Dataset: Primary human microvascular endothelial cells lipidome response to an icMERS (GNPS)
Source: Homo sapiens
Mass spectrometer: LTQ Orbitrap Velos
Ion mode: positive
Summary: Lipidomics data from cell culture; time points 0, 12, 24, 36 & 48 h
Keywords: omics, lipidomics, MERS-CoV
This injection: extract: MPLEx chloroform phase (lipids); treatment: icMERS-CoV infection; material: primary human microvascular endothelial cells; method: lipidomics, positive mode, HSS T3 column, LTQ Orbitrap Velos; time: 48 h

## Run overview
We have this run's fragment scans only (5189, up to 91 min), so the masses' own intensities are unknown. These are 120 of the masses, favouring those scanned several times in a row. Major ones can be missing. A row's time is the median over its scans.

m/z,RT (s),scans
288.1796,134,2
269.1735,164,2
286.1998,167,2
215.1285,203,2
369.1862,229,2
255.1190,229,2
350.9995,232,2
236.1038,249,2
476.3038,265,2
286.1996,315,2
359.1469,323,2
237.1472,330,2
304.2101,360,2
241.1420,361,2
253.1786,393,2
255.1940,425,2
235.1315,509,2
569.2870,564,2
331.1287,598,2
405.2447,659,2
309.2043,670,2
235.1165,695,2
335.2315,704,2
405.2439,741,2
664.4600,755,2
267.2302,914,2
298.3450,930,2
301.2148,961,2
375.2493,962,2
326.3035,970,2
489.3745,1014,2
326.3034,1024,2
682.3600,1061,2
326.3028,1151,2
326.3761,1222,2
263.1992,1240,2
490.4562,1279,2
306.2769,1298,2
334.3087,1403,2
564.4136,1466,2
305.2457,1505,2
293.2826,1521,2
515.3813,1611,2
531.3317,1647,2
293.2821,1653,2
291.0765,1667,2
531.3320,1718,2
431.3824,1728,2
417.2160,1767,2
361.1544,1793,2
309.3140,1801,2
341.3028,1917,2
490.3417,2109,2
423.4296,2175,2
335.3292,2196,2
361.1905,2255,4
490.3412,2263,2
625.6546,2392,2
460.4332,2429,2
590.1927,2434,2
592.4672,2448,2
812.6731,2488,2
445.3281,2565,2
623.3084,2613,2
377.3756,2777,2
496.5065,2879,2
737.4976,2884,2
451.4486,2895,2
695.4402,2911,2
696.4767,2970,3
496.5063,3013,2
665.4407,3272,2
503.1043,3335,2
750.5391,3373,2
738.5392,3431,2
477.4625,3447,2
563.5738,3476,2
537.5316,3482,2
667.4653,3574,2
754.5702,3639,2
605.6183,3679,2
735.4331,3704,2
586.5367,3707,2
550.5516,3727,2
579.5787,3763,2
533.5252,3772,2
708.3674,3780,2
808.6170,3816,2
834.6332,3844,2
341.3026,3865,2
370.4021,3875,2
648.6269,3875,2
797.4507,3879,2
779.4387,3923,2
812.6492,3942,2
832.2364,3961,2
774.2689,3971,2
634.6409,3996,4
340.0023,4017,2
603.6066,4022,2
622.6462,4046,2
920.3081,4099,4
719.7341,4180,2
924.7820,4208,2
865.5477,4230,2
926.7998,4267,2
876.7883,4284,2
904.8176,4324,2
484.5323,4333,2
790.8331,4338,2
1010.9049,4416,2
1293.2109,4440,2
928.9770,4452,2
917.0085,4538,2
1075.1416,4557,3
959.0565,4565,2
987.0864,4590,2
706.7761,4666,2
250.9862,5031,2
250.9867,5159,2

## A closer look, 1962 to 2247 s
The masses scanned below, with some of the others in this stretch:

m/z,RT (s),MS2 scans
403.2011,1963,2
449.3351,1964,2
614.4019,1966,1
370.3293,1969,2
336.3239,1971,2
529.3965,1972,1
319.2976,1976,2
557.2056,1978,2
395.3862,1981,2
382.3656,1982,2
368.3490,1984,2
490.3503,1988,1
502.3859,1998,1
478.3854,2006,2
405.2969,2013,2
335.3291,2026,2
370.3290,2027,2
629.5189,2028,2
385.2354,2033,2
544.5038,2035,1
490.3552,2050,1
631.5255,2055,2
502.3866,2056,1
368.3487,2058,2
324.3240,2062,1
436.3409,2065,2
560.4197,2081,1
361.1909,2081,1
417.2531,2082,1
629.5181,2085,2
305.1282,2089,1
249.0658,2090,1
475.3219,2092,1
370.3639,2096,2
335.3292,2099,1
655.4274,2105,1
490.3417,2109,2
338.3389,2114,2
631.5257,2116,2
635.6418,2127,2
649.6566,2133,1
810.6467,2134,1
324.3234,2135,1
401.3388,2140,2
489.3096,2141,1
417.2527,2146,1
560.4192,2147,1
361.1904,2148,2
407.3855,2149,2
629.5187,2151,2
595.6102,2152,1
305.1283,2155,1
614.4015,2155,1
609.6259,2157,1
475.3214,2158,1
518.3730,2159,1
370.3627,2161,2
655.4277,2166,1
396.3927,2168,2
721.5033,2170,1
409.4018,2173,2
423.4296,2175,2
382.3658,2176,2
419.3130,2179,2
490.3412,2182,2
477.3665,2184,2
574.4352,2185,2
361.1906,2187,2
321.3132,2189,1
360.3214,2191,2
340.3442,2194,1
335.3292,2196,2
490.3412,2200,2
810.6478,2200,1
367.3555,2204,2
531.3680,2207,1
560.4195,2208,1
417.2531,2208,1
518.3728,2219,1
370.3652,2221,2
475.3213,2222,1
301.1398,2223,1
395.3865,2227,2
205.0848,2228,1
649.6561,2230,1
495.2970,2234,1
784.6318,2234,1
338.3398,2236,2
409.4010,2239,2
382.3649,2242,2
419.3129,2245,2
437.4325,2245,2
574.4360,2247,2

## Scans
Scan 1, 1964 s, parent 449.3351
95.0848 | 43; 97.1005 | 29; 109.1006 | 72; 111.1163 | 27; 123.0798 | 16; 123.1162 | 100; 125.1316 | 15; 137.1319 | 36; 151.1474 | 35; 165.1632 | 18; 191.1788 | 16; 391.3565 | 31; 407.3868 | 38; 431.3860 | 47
Fragments with one fitting formula: 165.1632 C12H21+, 151.1474 C11H19+, 137.1319 C10H17+, 125.1316 C9H17+, 123.1162 C9H15+, 123.0798 C8H11O+, 111.1163 C8H15+, 109.1006 C8H13+, 97.1005 C7H13+, 95.0848 C7H11+. No confident formula. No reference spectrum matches.

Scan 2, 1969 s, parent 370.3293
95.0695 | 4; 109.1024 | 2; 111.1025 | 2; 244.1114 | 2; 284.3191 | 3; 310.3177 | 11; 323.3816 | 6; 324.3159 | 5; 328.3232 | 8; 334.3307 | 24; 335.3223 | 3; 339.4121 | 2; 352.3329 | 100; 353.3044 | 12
Best ion formula, uncertain: C22H44NO3+. Some main peaks are unassigned, so the spectrum may be mixed.

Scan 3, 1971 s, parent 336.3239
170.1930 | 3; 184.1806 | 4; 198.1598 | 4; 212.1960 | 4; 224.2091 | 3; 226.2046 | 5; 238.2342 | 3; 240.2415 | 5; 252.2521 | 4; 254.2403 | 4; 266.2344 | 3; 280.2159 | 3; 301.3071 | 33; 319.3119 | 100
The ion is C22H42NO+. This scan alone may not settle the call. Some main peaks are unassigned, so the spectrum may be mixed.

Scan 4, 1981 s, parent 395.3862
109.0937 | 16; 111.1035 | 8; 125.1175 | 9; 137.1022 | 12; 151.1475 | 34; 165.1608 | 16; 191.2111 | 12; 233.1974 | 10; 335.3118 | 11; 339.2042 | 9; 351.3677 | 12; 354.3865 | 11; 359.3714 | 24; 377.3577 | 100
The ion is C26H51O2+. This scan alone may not settle the call. Some main peaks are unassigned, so the spectrum may be mixed.

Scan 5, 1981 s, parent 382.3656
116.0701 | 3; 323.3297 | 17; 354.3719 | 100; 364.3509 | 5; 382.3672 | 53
C24H48NO2+; most likely C24H47NO2 as [M+H]+. No structure assigned.
Peak formulas, by exact mass:
  323.3297 = C22H43O+ (loss of C2H5NO)
  354.3719 = C23H48NO+ (loss of CO)
  382.3672 = C24H48NO2+ (precursor)

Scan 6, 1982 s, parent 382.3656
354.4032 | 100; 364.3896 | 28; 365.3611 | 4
The ion is C24H48NO2+. This scan alone may not settle the call. Some main peaks are unassigned, so the spectrum may be mixed.

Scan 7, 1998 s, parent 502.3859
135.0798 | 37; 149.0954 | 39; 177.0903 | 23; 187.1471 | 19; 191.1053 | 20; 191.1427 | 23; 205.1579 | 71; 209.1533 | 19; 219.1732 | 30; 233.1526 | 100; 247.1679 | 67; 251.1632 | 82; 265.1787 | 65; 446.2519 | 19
Formula candidates: C31H52NO4+ 0.89. Assuming C31H52NO4+: assigned ions: 265.1787 C16H25O3+, 251.1632 C15H23O3+, 247.1679 C16H23O2+, 233.1526 C15H21O2+, 219.1732 C15H23O+, 209.1533 C13H21O2+, 205.1579 C14H21O+, 191.1427 C13H19O+, 191.1053 C12H15O2+, 187.1471 C14H19+, 177.0903 C11H13O2+, 149.0954 C10H13O+, 135.0798 C9H11O+. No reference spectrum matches.

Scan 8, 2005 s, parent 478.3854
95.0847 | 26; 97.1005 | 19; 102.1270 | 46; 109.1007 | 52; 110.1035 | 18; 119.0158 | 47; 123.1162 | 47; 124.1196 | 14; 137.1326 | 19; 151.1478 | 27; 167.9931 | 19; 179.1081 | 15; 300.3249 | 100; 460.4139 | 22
Best ion formula, uncertain: C29H52NO4+. This scan alone may not settle the call.
Peak formulas, by exact mass:
  95.0847 = C7H11+
  97.1005 = C7H13+
  102.1270 = C6H16N+
  109.1007 = C8H13+
  123.1162 = C9H15+
  137.1326 = C10H17+
  151.1478 = C11H19+
  300.3249 = C19H42NO+

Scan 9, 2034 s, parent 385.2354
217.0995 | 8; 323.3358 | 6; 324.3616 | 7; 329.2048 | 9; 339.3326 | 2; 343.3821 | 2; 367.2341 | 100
The ion is C24H33O4+. This scan alone may not settle the call. Some main peaks are unassigned, so the spectrum may be mixed.

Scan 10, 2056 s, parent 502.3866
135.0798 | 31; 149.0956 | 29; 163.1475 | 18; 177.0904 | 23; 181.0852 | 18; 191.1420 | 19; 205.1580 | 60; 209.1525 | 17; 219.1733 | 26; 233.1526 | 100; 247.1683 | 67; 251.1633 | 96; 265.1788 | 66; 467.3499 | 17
Level 4: C31H52NO4+.
Peak formulas, by exact mass:
  135.0798 = C9H11O+
  149.0956 = C10H13O+
  163.1475 = C12H19+
  177.0904 = C11H13O2+
  181.0852 = C10H13O3+
  191.1420 = C13H19O+
  205.1580 = C14H21O+
  209.1525 = C13H21O2+
  219.1733 = C15H23O+
  233.1526 = C15H21O2+
  247.1683 = C16H23O2+
  251.1633 = C15H23O3+
  265.1788 = C16H25O3+
  467.3499 = C31H47O3+ (loss of H2O + NH3)

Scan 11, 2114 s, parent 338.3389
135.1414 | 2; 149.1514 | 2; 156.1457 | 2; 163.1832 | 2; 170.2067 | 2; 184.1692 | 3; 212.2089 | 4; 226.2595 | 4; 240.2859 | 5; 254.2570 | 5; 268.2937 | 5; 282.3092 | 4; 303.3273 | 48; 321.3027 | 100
The ion is C22H44NO+. This scan alone may not settle the call.

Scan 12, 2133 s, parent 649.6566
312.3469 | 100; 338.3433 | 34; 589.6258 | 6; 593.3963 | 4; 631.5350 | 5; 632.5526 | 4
Best ion formula, uncertain: C42H85N2O2+. This scan alone may not settle the call.

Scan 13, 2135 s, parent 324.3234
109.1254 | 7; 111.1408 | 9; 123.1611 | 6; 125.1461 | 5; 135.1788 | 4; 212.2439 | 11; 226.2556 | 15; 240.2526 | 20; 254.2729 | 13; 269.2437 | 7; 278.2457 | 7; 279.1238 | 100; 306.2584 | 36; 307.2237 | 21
Best ion formula, uncertain: C21H42NO+. This scan alone may not settle the call.

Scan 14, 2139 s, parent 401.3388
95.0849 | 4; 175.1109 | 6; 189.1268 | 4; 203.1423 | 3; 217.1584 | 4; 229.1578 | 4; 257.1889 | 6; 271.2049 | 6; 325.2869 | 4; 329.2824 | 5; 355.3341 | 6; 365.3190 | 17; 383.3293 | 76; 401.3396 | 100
The ion is C27H45O2+.
Peak formulas, by exact mass:
  95.0849 = C7H11+
  175.1109 = C12H15O+
  189.1268 = C13H17O+
  203.1423 = C14H19O+
  217.1584 = C15H21O+
  229.1578 = C16H21O+
  257.1889 = C18H25O+
  271.2049 = C19H27O+
  325.2869 = C24H37+ (loss of C3H8O2)
  329.2824 = C23H37O+ (loss of C4H8O)
  355.3341 = C26H43+ (loss of CH2O2)
  365.3190 = C27H41+ (loss of 2 H2O)
  383.3293 = C27H43O+ (loss of H2O)
  401.3396 = C27H45O2+ (precursor)

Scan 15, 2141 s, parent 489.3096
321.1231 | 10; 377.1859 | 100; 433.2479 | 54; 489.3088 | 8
C29H46O4P+; most likely C29H45O4P as [M+H]+. No structure assigned.
Structure candidates for C29H45O4P [M+H]+, most likely first:
  bis(2,4-ditert-butylphenyl) methyl phosphate, COP(=O)(Oc1ccc(C(C)(C)C)cc1C(C)(C)C)Oc1ccc(C(C)(C)C)cc1C(C)(C)C: 0.37
  something else: 0.63
Peak formulas, by exact mass:
  321.1231 = C17H22O4P+
  377.1859 = C21H30O4P+
  433.2479 = C25H38O4P+ (loss of C4H8)
  489.3088 = C29H46O4P+ (precursor)

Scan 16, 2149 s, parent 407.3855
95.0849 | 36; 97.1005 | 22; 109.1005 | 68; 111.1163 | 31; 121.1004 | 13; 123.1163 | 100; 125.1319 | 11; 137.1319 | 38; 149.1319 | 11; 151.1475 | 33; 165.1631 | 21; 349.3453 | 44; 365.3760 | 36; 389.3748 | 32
C27H51O2+; most likely C27H50O2 as [M+H]+. No structure assigned.
Peak formulas, by exact mass:
  95.0849 = C7H11+
  97.1005 = C7H13+
  109.1005 = C8H13+
  111.1163 = C8H15+
  121.1004 = C9H13+
  123.1163 = C9H15+
  125.1319 = C9H17+
  137.1319 = C10H17+
  149.1319 = C11H17+
  151.1475 = C11H19+
  165.1631 = C12H21+
  349.3453 = C24H45O+ (loss of C3H6O)
  365.3760 = C25H49O+ (loss of C2H2O)
  389.3748 = C27H49O+ (loss of H2O)

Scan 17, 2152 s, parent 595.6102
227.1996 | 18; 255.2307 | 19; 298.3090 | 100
The ion is C38H79N2O2+.
Peak formulas, by exact mass:
  227.1996 = C14H27O2+
  255.2307 = C16H31O2+
  298.3090 = C19H40NO+

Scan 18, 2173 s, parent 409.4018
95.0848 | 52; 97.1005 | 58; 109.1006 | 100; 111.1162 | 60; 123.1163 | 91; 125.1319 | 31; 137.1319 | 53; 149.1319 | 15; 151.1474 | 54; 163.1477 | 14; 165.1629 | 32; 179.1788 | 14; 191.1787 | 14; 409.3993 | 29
C27H53O2+; most likely C27H52O2 as [M+H]+. No structure assigned.
Peak formulas, by exact mass:
  95.0848 = C7H11+
  97.1005 = C7H13+
  109.1006 = C8H13+
  111.1162 = C8H15+
  123.1163 = C9H15+
  125.1319 = C9H17+
  137.1319 = C10H17+
  149.1319 = C11H17+
  151.1474 = C11H19+
  163.1477 = C12H19+
  165.1629 = C12H21+
  179.1788 = C13H23+
  191.1787 = C14H23+
  409.3993 = C27H53O2+ (precursor)

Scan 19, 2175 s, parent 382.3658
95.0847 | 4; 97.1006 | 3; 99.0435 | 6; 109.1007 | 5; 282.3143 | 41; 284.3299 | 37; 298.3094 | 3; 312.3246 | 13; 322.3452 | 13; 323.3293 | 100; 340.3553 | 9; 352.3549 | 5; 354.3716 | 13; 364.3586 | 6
C24H48NO2+; most likely C24H47NO2 as [M+H]+. No structure assigned.
Peak formulas, by exact mass:
  95.0847 = C7H11+
  99.0435 = C5H7O2+
  109.1007 = C8H13+
  282.3143 = C19H40N+
  284.3299 = C19H42N+ (loss of C5H6O2)
  312.3246 = C20H42NO+ (loss of C4H6O)
  322.3452 = C22H44N+ (loss of C2H4O2)
  323.3293 = C22H43O+ (loss of C2H5NO)
  340.3553 = C22H46NO+ (loss of C2H2O)
  352.3549 = C23H46NO+ (loss of CH2O)
  354.3716 = C23H48NO+ (loss of CO)

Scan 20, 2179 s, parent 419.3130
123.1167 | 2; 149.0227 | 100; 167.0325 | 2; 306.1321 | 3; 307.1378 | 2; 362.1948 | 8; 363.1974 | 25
The ion is C26H43O4+.
Structure candidates for C26H42O4 [M+H]+, most likely first:
  Diisononyl phthalate, CC(C)CCCCCCOC(=O)c1ccccc1C(=O)OCCCCCCC(C)C: 0.18
  Octyl decyl phthalate, CCCCCCCCCCOC(=O)c1ccccc1C(=O)OCCCCCCCC: 0.06
  Dinonyl phthalate, CCCCCCCCCOC(=O)c1ccccc1C(=O)OCCCCCCCCC: 0.06
  bis(2-ethylheptyl) benzene-1,2-dicarboxylate, CCCCCC(CC)COC(=O)c1ccccc1C(=O)OCC(CC)CCCCC: 0.04
  something else: 0.66
Peak formulas, by exact mass:
  149.0227 = C8H5O3+

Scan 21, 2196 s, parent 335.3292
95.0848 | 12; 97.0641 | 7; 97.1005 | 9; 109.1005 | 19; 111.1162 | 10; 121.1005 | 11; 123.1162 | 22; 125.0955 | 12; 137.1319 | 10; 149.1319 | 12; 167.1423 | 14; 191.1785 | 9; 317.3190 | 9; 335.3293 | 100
Level 3: related to the [M+H-H2O]+ ion of Lactobacillic acid, CCCCCCC1CC1CCCCCCCCCC(=O)O, with +C4H8 (+56.0626 Da). (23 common, 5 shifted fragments) Ion formula C23H43O+. Treat the relationship as a lead only.
Peak formulas, by exact mass:
  95.0848 = C7H11+
  97.0641 = C6H9O+
  97.1005 = C7H13+
  109.1005 = C8H13+
  111.1162 = C8H15+
  121.1005 = C9H13+
  123.1162 = C9H15+
  125.0955 = C8H13O+
  137.1319 = C10H17+
  149.1319 = C11H17+
  167.1423 = C11H19O+
  191.1785 = C14H23+
  317.3190 = C23H41+ (loss of H2O)
  335.3293 = C23H43O+ (precursor)

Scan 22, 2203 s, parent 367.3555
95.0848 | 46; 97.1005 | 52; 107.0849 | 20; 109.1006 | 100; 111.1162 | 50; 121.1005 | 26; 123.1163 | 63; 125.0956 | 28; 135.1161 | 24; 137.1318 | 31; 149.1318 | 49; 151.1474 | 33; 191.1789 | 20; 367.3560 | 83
C24H47O2+; most likely C24H46O2 as [M+H]+. No structure assigned.
Peak formulas, by exact mass:
  95.0848 = C7H11+
  97.1005 = C7H13+
  107.0849 = C8H11+
  109.1006 = C8H13+
  111.1162 = C8H15+
  121.1005 = C9H13+
  123.1163 = C9H15+
  125.0956 = C8H13O+
  135.1161 = C10H15+
  137.1318 = C10H17+
  149.1318 = C11H17+
  151.1474 = C11H19+
  191.1789 = C14H23+
  367.3560 = C24H47O2+ (precursor)

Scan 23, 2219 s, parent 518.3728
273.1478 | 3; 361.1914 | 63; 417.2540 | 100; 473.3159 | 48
Precursor loses C2H7N to 473.3159. Formula candidates: C31H53NO3P+ 0.24. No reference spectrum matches.

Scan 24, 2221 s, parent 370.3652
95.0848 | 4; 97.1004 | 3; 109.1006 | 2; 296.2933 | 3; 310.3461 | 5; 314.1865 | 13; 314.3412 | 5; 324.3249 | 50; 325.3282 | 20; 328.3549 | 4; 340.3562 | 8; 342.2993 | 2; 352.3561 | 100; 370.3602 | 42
Formula only (level 4): C23H47NO2, [M+H]+.
Peak formulas, by exact mass:
  310.3461 = C21H44N+ (loss of C2H4O2)
  314.3412 = C20H44NO+ (loss of C3H4O)
  324.3249 = C21H42NO+ (loss of C2H6O)
  328.3549 = C21H46NO+ (loss of C2H2O)
  340.3562 = C22H46NO+ (loss of CH2O)
  352.3561 = C23H46NO+ (loss of H2O)

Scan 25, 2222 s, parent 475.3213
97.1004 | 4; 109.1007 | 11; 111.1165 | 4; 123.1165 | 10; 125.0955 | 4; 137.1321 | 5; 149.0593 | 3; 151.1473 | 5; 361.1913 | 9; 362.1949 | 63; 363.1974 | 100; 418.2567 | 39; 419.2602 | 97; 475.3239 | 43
Precursor loses C4H8 to 419.2602. Fragments with one fitting formula: 123.1165 C9H15+, 109.1007 C8H13+. No confident formula. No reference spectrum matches.

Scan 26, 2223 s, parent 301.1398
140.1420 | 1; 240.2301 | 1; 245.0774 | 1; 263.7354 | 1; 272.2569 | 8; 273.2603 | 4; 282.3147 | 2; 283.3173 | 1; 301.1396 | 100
Best ion formula, uncertain: C16H22NaO4+.

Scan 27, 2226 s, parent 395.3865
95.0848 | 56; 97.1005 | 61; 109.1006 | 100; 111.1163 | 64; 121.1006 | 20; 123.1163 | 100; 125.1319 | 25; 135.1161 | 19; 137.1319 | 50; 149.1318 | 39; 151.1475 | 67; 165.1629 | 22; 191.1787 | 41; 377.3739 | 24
C26H51O2+; most likely C26H50O2 as [M+H]+. No structure assigned.
Peak formulas, by exact mass:
  95.0848 = C7H11+
  97.1005 = C7H13+
  109.1006 = C8H13+
  111.1163 = C8H15+
  121.1006 = C9H13+
  123.1163 = C9H15+
  125.1319 = C9H17+
  135.1161 = C10H15+
  137.1319 = C10H17+
  149.1318 = C11H17+
  151.1475 = C11H19+
  165.1629 = C12H21+
  191.1787 = C14H23+

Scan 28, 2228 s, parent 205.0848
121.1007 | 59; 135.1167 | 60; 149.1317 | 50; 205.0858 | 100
The ion is C12H13O3+. This scan alone may not settle the call.

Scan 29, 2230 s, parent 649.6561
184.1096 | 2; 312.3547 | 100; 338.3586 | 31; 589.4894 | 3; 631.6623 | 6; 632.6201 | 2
Best ion formula, uncertain: C42H85N2O2+. This scan alone may not settle the call. Some main peaks are unassigned, so the spectrum may be mixed.

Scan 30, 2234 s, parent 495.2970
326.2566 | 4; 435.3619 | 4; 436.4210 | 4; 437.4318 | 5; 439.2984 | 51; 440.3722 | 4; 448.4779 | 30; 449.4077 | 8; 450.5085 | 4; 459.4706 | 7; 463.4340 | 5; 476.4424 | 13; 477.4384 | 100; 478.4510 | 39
Best ion formula, uncertain: C33H39N2O2+.

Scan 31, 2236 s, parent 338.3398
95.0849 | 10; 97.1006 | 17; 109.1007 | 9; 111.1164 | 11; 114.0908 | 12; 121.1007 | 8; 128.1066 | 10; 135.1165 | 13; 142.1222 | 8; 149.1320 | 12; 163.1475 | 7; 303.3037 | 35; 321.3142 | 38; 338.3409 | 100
Lipid FA 22:1 amide (C22H43NO, [M+H]+), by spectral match.
Peak formulas, by exact mass:
  97.1006 = C7H13+
  109.1007 = C8H13+
  111.1164 = C8H15+
  114.0908 = C6H12NO+
  121.1007 = C9H13+
  128.1066 = C7H14NO+
  135.1165 = C10H15+
  142.1222 = C8H16NO+
  149.1320 = C11H17+
  163.1475 = C12H19+
  303.3037 = C22H39+ (loss of H2O + NH3)
  321.3142 = C22H41O+ (loss of NH3)
  338.3409 = C22H44NO+ (precursor)

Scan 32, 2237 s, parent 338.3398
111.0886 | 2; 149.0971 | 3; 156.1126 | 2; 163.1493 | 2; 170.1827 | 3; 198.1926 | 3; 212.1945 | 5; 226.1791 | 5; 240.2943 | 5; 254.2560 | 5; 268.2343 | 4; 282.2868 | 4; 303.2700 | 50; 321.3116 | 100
Best ion formula, uncertain: C22H44NO+.

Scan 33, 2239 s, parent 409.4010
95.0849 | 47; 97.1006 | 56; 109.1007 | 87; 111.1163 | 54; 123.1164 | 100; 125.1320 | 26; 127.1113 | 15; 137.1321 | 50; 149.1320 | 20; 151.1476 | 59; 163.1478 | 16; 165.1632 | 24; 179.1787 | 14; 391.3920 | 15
C27H53O2+; most likely C27H52O2 as [M+H]+. No structure assigned.
Peak formulas, by exact mass:
  95.0849 = C7H11+
  97.1006 = C7H13+
  109.1007 = C8H13+
  111.1163 = C8H15+
  123.1164 = C9H15+
  125.1320 = C9H17+
  127.1113 = C8H15O+
  137.1321 = C10H17+
  149.1320 = C11H17+
  151.1476 = C11H19+
  163.1478 = C12H19+
  165.1632 = C12H21+
  179.1787 = C13H23+
  391.3920 = C27H51O+ (loss of H2O)

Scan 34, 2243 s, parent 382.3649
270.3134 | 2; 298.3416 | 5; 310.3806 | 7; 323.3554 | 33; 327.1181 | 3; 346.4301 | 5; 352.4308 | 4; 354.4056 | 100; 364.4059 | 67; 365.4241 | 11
The ion is C24H48NO2+. This scan alone may not settle the call. Some main peaks are unassigned, so the spectrum may be mixed.

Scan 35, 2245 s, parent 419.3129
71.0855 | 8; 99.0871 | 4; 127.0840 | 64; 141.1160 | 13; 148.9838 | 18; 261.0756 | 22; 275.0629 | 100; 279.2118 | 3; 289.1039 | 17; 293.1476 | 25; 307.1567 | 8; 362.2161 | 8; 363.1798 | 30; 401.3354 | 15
Best ion formula, uncertain: C26H43O4+. This scan alone may not settle the call. Some main peaks are unassigned, so the spectrum may be mixed.

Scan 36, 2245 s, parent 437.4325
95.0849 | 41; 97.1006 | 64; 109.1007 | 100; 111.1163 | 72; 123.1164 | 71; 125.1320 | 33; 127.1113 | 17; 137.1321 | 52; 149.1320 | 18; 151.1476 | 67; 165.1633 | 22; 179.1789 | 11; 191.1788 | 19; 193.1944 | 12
The ion is C29H57O2+.
Peak formulas, by exact mass:
  95.0849 = C7H11+
  97.1006 = C7H13+
  109.1007 = C8H13+
  111.1163 = C8H15+
  123.1164 = C9H15+
  125.1320 = C9H17+
  127.1113 = C8H15O+
  137.1321 = C10H17+
  149.1320 = C11H17+
  151.1476 = C11H19+
  165.1633 = C12H21+
  179.1789 = C13H23+
  191.1788 = C14H23+
  193.1944 = C14H25+

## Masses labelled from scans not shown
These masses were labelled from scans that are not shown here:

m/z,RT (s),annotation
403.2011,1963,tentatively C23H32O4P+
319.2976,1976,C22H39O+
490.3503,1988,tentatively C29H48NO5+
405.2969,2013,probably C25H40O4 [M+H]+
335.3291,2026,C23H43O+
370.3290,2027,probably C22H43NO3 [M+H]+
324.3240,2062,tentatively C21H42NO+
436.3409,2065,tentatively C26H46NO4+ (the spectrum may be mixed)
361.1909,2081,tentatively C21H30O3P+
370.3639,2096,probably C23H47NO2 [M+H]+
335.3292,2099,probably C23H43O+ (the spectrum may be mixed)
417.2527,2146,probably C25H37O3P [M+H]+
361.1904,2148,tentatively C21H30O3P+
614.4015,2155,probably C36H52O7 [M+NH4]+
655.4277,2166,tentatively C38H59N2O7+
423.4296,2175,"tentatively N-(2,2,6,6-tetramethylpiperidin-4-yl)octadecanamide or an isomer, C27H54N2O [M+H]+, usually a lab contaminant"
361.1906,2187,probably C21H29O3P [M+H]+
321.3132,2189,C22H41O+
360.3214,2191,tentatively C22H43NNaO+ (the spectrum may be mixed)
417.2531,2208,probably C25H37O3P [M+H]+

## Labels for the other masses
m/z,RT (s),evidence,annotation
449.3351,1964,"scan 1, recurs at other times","not assigned (perhaps background, or a peak's tail)"
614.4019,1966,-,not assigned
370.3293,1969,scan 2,tentatively C22H44NO3+ (the spectrum may be mixed)
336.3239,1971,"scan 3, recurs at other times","probably C22H42NO+ (the spectrum may be mixed) (perhaps background, or a peak's tail)"
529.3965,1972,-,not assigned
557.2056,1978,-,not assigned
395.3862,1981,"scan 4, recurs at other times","probably C26H51O2+ (the spectrum may be mixed) (perhaps background, or a peak's tail)"
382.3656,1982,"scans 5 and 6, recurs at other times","probably C24H47NO2 [M+H]+ (perhaps background, or a peak's tail)"
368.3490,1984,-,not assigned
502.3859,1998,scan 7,not assigned
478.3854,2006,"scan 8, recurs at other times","tentatively C29H52NO4+ (perhaps background, or a peak's tail)"
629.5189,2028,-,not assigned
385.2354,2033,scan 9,probably C24H33O4+ (the spectrum may be mixed)
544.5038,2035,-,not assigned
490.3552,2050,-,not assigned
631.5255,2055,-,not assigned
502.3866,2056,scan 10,C31H52NO4+
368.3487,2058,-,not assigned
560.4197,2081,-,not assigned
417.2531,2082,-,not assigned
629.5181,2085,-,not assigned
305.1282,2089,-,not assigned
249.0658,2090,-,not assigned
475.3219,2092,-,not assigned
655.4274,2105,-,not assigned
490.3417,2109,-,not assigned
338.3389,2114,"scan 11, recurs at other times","probably C22H44NO+ (perhaps background, or a peak's tail)"
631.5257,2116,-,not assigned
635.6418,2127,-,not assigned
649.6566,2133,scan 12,tentatively C42H85N2O2+
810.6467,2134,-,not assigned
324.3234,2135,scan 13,tentatively C21H42NO+
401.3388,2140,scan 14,C27H45O2+
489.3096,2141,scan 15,probably C29H45O4P [M+H]+
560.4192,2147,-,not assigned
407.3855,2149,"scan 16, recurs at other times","probably C27H50O2 [M+H]+ (perhaps background, or a peak's tail)"
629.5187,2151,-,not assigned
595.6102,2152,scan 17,C38H79N2O2+
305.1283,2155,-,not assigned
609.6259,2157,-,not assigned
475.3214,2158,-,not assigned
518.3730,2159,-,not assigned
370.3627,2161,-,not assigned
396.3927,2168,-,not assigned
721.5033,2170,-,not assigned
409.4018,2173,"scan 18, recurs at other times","probably C27H52O2 [M+H]+ (perhaps background, or a peak's tail)"
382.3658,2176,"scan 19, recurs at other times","probably C24H47NO2 [M+H]+ (perhaps background, or a peak's tail)"
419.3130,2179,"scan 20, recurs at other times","C26H43O4+ (perhaps background, or a peak's tail)"
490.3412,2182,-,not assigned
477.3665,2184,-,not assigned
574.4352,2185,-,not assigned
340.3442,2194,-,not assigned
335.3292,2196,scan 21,C23H43O+
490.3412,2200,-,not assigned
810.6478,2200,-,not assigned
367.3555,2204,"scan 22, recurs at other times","probably C24H46O2 [M+H]+ (perhaps background, or a peak's tail)"
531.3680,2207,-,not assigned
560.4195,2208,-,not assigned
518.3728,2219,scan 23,not assigned
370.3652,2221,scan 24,probably C23H47NO2 [M+H]+
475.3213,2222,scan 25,not assigned
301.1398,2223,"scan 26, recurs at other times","tentatively C16H22NaO4+ (perhaps background, or a peak's tail)"
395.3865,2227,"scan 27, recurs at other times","probably C26H50O2 [M+H]+ (perhaps background, or a peak's tail)"
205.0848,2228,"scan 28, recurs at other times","probably C12H13O3+ (perhaps background, or a peak's tail)"
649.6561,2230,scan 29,tentatively C42H85N2O2+ (the spectrum may be mixed)
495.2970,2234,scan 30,tentatively C33H39N2O2+
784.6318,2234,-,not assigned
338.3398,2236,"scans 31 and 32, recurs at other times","putatively FA 22:1 amide, C22H43NO [M+H]+, usually a lab contaminant (perhaps background, or a peak's tail)"
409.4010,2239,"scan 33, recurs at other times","probably C27H52O2 [M+H]+ (perhaps background, or a peak's tail)"
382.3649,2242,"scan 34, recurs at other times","probably C24H48NO2+ (the spectrum may be mixed) (perhaps background, or a peak's tail)"
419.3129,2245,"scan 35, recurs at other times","tentatively C26H43O4+ (the spectrum may be mixed) (perhaps background, or a peak's tail)"
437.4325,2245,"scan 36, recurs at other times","C29H57O2+ (perhaps background, or a peak's tail)"
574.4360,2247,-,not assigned